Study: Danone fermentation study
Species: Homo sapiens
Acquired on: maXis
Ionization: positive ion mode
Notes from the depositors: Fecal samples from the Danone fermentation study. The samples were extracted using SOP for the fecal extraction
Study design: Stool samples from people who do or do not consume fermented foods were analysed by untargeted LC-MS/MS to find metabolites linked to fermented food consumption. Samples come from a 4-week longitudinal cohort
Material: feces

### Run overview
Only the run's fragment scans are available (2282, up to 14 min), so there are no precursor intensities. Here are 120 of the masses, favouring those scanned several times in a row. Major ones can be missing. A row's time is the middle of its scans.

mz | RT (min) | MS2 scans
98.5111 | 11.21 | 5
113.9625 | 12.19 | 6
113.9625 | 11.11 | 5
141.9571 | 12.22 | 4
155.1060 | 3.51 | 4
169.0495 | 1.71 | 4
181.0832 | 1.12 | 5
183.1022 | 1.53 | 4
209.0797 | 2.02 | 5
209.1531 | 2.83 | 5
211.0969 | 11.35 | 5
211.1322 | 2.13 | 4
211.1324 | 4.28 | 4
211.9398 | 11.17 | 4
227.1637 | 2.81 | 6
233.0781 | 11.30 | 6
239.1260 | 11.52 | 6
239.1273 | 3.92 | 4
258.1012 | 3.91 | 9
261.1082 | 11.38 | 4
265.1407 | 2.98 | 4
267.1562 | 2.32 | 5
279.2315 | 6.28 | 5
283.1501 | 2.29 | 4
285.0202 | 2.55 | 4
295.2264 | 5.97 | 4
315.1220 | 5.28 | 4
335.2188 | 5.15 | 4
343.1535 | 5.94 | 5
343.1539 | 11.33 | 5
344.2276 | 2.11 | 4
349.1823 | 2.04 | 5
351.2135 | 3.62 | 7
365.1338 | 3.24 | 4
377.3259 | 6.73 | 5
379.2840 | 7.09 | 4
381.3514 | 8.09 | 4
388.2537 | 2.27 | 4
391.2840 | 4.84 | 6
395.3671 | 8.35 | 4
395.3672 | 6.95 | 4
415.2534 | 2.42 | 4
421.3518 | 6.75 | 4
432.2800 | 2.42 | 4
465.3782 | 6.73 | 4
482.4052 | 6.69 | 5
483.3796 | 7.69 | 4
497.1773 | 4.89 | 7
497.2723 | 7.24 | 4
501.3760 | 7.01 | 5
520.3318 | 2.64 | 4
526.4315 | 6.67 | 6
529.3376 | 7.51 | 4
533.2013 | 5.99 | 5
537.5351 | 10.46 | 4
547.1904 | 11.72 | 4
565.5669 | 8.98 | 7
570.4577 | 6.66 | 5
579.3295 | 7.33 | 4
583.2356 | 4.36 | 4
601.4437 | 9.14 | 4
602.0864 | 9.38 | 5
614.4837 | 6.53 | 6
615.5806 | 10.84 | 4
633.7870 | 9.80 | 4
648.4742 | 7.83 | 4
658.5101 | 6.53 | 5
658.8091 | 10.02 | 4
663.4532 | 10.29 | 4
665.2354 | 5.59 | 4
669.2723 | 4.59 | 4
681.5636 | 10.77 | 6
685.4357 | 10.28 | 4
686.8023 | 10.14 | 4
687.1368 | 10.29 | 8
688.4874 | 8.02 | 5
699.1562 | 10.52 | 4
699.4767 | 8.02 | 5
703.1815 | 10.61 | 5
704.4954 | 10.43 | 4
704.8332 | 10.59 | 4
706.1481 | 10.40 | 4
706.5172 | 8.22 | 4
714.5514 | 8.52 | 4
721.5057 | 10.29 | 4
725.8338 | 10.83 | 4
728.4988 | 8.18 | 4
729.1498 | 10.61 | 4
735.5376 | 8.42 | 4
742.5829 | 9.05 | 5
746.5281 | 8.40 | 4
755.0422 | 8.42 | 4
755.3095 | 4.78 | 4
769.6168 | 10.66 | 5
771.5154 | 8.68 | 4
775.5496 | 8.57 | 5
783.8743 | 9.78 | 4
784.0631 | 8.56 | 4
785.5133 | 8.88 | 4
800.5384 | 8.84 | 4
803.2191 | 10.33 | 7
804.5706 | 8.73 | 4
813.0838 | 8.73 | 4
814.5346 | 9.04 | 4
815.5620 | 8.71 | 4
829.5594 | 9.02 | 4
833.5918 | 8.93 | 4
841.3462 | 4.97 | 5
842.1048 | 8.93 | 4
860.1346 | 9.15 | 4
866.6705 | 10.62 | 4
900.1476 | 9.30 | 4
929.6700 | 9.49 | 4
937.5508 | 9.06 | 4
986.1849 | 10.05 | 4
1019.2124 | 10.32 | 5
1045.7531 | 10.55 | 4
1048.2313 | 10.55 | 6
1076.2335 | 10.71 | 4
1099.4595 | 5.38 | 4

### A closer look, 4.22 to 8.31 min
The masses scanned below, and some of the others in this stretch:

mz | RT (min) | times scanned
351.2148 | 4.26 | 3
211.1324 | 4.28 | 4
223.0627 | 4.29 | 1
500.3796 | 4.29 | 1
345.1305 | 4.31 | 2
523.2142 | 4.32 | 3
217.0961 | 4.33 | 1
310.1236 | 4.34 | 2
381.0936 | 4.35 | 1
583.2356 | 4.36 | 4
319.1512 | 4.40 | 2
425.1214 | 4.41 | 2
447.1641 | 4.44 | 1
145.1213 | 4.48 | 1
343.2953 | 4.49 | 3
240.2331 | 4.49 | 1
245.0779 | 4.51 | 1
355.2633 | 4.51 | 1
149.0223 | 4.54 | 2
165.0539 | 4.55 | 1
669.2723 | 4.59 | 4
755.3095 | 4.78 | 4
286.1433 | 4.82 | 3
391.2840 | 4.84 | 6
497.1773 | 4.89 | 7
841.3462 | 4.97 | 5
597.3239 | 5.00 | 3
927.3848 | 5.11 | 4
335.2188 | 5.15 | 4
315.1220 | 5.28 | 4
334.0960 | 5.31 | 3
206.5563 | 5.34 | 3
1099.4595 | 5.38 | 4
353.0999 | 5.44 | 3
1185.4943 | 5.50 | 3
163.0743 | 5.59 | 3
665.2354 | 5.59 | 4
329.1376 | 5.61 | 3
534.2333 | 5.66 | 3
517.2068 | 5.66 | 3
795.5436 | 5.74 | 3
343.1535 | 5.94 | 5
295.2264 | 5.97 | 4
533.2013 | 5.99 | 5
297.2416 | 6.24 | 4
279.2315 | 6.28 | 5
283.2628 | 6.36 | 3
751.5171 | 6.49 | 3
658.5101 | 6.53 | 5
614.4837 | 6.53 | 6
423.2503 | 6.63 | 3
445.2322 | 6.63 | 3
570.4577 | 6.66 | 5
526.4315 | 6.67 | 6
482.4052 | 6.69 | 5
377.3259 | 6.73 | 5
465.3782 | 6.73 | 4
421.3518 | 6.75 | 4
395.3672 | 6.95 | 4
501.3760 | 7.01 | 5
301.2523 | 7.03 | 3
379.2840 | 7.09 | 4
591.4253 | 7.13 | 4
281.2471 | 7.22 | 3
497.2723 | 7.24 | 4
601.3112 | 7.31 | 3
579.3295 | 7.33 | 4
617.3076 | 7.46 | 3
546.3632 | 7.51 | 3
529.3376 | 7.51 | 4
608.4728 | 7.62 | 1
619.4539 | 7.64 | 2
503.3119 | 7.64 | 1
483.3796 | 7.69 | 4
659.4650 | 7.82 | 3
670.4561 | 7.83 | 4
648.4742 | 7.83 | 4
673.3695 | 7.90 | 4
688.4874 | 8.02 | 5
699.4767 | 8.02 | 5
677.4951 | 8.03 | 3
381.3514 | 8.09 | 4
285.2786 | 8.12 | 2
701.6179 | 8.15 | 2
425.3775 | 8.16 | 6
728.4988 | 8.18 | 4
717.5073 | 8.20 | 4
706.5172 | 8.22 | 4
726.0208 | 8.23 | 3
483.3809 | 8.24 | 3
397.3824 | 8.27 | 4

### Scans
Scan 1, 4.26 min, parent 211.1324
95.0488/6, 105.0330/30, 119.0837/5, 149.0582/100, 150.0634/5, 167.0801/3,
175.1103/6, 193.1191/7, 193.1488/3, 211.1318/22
Composition C12H19O3+; not identified further. This scan alone may not settle the call.
Peak assignments: 95.0488 = C6H7O+; 105.0330 = C7H5O+; 149.0582 = C9H9O2+; 175.1103 = C12H15O+ (2 H2O lost); 211.1318 = precursor

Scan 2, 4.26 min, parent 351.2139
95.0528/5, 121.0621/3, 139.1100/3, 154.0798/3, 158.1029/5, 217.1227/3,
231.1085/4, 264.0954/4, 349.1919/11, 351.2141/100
Tentative composition C20H31O5+. This scan alone may not settle the call.

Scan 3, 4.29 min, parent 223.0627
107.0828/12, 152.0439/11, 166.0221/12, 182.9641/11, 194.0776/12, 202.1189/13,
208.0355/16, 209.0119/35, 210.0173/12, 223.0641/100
Unknown.

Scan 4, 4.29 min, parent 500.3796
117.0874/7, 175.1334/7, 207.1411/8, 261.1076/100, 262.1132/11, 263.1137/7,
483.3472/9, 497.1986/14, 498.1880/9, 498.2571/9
Tentative composition C24H54NO9+. This scan alone may not settle the call. Much of the strong signal is not assigned to this ion.

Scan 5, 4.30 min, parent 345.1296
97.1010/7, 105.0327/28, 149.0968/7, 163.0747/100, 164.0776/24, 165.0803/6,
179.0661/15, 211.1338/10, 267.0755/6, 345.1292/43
Tentative composition C17H22NaO6+. This scan alone may not settle the call.
Peak assignments: 97.1010 = C7H13+; 105.0327 = C7H5O+; 163.0747 = C10H11O2+; 179.0661 = C8H12NaO3+; 345.1292 = precursor

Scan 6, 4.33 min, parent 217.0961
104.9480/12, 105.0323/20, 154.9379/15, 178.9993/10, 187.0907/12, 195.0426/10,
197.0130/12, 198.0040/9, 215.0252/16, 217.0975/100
Tentative composition C12H13N2O2+. This scan alone may not settle the call.

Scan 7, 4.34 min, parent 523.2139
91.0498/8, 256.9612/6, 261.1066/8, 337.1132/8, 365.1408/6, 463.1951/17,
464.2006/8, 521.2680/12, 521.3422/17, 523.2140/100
Tentative composition C26H35O11+. This scan alone may not settle the call.

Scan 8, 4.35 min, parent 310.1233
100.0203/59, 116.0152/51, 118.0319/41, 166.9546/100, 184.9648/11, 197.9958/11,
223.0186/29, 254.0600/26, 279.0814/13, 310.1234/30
Ion C12H25NO4PS+, likely [M+H]+ of C12H24NO4PS; structure open.
Peak assignments: 100.0203 = C4H6NS+; 116.0152 = C4H6NOS+; 118.0319 = C4H8NOS+; 166.9546 = C3H4O4PS+; 223.0186 = C7H12O4PS+ (C5H13N lost); 254.0600 = C8H17NO4PS+ (C4H8 lost); 279.0814 = C11H20O4PS+ (CH5N lost); 310.1234 = precursor

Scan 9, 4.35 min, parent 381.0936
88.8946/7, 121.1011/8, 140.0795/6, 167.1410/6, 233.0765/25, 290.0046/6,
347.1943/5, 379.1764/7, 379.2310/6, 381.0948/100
Tentative composition C19H18NaO7+. This scan alone may not settle the call.

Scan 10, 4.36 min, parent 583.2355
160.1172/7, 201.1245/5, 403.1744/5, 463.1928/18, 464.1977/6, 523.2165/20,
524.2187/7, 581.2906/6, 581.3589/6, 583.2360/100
Tentative composition C26H40NaO13+.

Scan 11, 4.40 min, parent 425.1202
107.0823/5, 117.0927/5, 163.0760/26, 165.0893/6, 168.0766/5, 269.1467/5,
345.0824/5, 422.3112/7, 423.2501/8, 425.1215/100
Tentative composition C21H22NaO8+.

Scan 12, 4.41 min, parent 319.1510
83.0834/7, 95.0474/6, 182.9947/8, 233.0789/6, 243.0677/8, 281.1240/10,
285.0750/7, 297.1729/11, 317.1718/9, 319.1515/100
Tentative composition C16H24NaO5+. This scan alone may not settle the call.

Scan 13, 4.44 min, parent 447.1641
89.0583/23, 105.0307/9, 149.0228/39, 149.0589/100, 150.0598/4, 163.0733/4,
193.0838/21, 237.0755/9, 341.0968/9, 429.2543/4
Tentative composition C23H27O9+. This scan alone may not settle the call.
Ranked candidates for C23H26O9 [M+H]+: O=C(OCCOCCOCCOCCOC(=O)c1ccccc1C(=O)O)c1ccccc1 (in silico): 0.10; O=C(OCCOCCOC(=O)c1ccccc1C(=O)OCCOCCO)c1ccccc1 (in silico): 0.05; other: 0.85
Peak assignments: 89.0583 = C4H9O2+; 149.0228 = C8H5O3+; 149.0589 = C9H9O2+; 237.0755 = C12H13O5+

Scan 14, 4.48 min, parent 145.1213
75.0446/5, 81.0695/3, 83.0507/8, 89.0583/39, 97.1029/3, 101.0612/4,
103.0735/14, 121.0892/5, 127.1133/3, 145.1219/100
Ion C8H17O2+, likely [M+H]+ of C8H16O2; structure open. This scan alone may not settle the call.
Ranked candidates for C8H16O2 [M+H]+: octanoate, CCCCCCCC(=O)O: 0.41; 6-Methylheptanoic acid, CC(C)CCCCC(=O)O: 0.08; Methyl heptanoate, CCCCCCC(=O)OC: 0.05; 2-Methylheptanoic acid, CCCCCC(C)C(=O)O: 0.04; 5-Methylheptanoic acid, CCC(C)CCCC(=O)O: 0.04; other: 0.38
Peak assignments: 75.0446 = C3H7O2+ (C5H10 lost); 81.0695 = C6H9+; 145.1219 = precursor

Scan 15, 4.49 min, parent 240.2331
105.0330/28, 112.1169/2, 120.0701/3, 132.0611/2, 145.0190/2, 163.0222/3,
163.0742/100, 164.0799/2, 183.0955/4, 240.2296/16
Tentative composition C15H30NO+. May be an in-source fragment. Much of the strong signal is not assigned to this ion.

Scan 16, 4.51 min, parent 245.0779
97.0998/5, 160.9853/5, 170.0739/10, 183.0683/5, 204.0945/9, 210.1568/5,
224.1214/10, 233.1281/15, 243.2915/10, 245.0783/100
Tentative composition C12H14NaO4+. This scan alone may not settle the call.

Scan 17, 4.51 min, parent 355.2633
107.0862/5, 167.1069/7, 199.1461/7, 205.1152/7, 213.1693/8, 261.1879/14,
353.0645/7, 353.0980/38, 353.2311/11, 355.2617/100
Composition C24H35O2+; not identified further. This scan alone may not settle the call.

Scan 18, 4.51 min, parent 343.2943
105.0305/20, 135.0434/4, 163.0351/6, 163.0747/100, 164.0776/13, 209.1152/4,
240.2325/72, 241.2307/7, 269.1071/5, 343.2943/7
Tentative composition C19H39N2O3+. This scan alone may not settle the call.

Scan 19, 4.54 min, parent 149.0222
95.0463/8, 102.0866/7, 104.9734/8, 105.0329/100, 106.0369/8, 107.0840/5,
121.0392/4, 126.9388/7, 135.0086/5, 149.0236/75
Composition C8H5O3+; not identified further. This scan alone may not settle the call.
Peak assignments: 105.0329 = C7H5O+ (CO2 lost); 149.0236 = precursor

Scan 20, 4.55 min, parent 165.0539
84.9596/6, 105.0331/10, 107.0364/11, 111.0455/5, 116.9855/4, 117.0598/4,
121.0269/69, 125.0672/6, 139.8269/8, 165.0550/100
Composition C9H9O3+; not identified further. This scan alone may not settle the call.
Peak assignments: 105.0331 = C7H5O+ (C2H4O2 lost); 121.0269 = C7H5O2+ (C2H4O lost); 165.0550 = precursor

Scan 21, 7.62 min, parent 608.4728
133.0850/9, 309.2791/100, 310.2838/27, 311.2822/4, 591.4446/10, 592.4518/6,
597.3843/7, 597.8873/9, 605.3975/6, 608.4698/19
Ion C32H66NO9+, likely [M+NH4]+ of C32H62O9; structure open. This scan alone may not settle the call.
Ranked candidates for C32H62O9 [M+NH4]+: CCCCCCCCC=CCCCCCCCC(=O)OCCOCCOCCOCCOCCOCCOCCO (in silico): 0.15; other: 0.85
Peak assignments: 309.2791 = C20H37O2+; 591.4446 = C32H63O9+ (NH3 lost); 608.4698 = precursor

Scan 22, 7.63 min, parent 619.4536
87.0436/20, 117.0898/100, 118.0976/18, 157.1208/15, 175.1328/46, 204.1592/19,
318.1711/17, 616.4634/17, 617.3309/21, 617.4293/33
Low-mass fragments fit 118.0976 C4H12N3O+, 87.0436 C4H7O2+.

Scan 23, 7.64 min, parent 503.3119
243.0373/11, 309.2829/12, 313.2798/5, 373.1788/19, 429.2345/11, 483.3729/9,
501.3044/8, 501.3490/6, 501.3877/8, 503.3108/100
Not annotated.

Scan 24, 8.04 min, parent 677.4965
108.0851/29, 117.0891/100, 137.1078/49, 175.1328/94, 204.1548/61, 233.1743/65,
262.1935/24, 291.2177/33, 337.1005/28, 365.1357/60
Tentative composition C40H69O8+. This scan alone may not settle the call.

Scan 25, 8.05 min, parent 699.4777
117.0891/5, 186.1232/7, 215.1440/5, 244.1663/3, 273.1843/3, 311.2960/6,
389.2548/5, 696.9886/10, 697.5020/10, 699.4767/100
Tentative composition C40H68NaO8+. This ion alone may not settle the call.

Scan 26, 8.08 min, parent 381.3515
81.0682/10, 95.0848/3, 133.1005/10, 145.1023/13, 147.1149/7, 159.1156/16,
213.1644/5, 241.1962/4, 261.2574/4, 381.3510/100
Tentative composition C28H45+. This scan alone may not settle the call.

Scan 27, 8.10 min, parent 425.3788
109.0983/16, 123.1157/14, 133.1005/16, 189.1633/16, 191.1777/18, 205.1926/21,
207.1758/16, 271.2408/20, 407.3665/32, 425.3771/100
Composition C30H49O+; not identified further.

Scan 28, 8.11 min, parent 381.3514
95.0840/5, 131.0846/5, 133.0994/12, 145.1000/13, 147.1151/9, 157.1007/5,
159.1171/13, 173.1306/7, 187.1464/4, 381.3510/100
Tentative composition C28H45+. This scan alone may not settle the call.

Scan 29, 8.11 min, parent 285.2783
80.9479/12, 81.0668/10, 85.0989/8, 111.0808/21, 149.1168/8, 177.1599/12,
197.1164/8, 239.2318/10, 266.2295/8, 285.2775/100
Ion C18H37O2+, likely [M+H]+ of C18H36O2; structure open.

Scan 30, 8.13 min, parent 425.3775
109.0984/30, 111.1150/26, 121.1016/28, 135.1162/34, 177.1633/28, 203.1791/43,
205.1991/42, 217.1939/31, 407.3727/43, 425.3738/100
Composition C30H49O+; not identified further.

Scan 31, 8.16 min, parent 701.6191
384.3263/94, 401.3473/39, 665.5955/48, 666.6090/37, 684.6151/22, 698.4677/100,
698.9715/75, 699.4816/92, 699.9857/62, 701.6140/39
Tentative composition C44H81N2O4+.

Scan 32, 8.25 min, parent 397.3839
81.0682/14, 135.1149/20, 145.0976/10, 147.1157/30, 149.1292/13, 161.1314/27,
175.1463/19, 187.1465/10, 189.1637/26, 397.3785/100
Low-mass fragments fit 161.1314 C12H17+, 147.1157 C11H15+. Ranked ion formulas (unconfirmed): C29H49+, score 0.18.

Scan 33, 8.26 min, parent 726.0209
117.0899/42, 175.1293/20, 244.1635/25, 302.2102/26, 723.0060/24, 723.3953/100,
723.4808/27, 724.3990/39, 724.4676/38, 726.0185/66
No annotation.

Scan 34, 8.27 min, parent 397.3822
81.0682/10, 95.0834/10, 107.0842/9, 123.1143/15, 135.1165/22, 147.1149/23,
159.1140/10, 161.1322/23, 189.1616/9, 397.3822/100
Tentative composition C29H49+.

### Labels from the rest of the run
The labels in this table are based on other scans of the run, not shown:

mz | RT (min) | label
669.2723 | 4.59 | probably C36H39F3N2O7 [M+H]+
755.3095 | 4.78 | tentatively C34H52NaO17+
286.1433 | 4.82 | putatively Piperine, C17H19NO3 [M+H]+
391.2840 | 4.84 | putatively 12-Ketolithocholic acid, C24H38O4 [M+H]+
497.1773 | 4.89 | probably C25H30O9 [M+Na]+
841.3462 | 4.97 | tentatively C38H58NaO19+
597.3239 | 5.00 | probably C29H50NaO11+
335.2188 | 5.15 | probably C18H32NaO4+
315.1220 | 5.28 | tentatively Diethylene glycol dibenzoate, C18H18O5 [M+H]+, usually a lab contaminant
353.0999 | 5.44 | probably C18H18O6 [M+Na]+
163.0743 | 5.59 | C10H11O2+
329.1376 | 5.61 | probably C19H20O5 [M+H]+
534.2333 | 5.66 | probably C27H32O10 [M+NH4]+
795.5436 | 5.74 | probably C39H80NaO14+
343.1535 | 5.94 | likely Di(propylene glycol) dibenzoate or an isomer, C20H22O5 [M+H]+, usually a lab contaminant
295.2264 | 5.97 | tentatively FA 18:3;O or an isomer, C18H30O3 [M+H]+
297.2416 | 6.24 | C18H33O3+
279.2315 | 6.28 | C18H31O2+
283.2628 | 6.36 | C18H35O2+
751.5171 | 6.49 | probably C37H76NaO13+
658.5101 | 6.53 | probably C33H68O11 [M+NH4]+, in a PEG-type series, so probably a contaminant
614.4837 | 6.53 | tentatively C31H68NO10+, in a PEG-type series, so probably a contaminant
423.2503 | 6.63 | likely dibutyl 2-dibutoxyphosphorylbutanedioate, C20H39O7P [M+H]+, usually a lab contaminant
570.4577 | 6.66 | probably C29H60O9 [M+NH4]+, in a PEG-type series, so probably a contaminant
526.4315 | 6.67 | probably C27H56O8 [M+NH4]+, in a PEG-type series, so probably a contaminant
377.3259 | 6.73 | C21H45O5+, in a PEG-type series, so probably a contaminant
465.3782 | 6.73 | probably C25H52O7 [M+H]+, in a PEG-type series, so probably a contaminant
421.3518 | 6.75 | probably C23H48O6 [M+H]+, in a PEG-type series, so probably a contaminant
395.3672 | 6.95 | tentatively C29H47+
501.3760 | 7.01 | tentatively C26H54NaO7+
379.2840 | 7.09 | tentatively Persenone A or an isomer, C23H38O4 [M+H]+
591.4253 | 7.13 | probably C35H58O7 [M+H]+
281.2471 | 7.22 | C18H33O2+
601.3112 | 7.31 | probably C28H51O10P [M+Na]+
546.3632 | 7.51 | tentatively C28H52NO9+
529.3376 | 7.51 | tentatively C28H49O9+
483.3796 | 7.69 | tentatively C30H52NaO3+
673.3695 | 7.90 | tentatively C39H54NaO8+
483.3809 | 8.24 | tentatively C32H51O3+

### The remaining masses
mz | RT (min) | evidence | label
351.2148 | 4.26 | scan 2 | tentatively C20H31O5+
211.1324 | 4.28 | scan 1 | probably C12H19O3+
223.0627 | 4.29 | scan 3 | unknown
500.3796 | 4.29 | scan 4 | tentatively C24H54NO9+ (the spectrum may be mixed)
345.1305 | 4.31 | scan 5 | tentatively C17H22NaO6+
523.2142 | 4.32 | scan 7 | tentatively C26H35O11+
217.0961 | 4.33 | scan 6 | tentatively C12H13N2O2+
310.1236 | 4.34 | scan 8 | probably C12H24NO4PS [M+H]+
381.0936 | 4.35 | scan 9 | tentatively C19H18NaO7+
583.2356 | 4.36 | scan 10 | tentatively C26H40NaO13+
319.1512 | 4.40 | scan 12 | tentatively C16H24NaO5+
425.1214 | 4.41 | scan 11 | tentatively C21H22NaO8+
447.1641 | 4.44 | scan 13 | tentatively C23H27O9+
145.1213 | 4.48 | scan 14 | probably C8H16O2 [M+H]+
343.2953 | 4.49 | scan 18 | tentatively C19H39N2O3+
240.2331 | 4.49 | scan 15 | tentatively C15H30NO+ (the spectrum may be mixed)
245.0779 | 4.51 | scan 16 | tentatively C12H14NaO4+
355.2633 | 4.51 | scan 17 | probably C24H35O2+
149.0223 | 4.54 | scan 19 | probably C8H5O3+
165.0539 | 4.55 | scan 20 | probably C9H9O3+
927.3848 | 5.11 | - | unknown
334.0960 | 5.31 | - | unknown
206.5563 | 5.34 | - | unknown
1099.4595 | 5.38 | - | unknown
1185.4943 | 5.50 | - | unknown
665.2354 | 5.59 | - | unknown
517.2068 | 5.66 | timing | probably [M+H]+ of the molecule that gives 534.2333 (C27H32O10)
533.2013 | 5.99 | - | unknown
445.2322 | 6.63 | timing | probably [M+Na]+ of the molecule that gives 423.2503 (likely dibutyl 2-dibutoxyphosphorylbutanedioate), usually a lab contaminant
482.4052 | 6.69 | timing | probably [M+NH4]+ of the molecule that gives 465.3782 (C25H52O7), in a PEG-type series, so probably a contaminant
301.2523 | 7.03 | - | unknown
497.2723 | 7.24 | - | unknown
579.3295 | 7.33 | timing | probably [M+H]+ of the molecule that gives 601.3112 (C28H51O10P)
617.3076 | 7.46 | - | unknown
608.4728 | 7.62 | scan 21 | probably C32H62O9 [M+NH4]+
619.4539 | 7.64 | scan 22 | unknown
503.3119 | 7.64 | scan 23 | unknown
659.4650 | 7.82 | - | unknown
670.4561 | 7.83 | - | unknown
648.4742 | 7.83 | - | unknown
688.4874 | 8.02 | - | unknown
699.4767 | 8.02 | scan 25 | tentatively C40H68NaO8+
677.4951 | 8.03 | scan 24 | tentatively C40H69O8+
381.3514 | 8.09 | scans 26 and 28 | tentatively C28H45+
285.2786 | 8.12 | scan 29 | probably C18H36O2 [M+H]+
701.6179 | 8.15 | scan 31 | tentatively C44H81N2O4+
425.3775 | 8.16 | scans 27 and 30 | probably C30H49O+
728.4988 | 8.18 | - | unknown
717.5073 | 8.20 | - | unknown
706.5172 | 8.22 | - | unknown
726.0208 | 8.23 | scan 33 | unknown
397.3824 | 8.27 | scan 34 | tentatively C29H49+

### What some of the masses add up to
- At 5.66 min, 2 masses probably come from one molecule, C27H32O10: 534.2333 [M+NH4]+ and 517.2068 [M+H]+.
- At 6.63 min, 2 masses probably come from one molecule, likely dibutyl 2-dibutoxyphosphorylbutanedioate (C20H39O7P), usually a lab contaminant: 423.2503 [M+H]+ and 445.2322 [M+Na]+.
- At 6.73 min, 2 masses probably come from one molecule, C25H52O7, in a PEG-type series, so probably a contaminant: 465.3782 [M+H]+ and 482.4052 [M+NH4]+.
- At 7.31 min, 2 masses probably come from one molecule, C28H51O10P: 601.3112 [M+Na]+ and 579.3295 [M+H]+.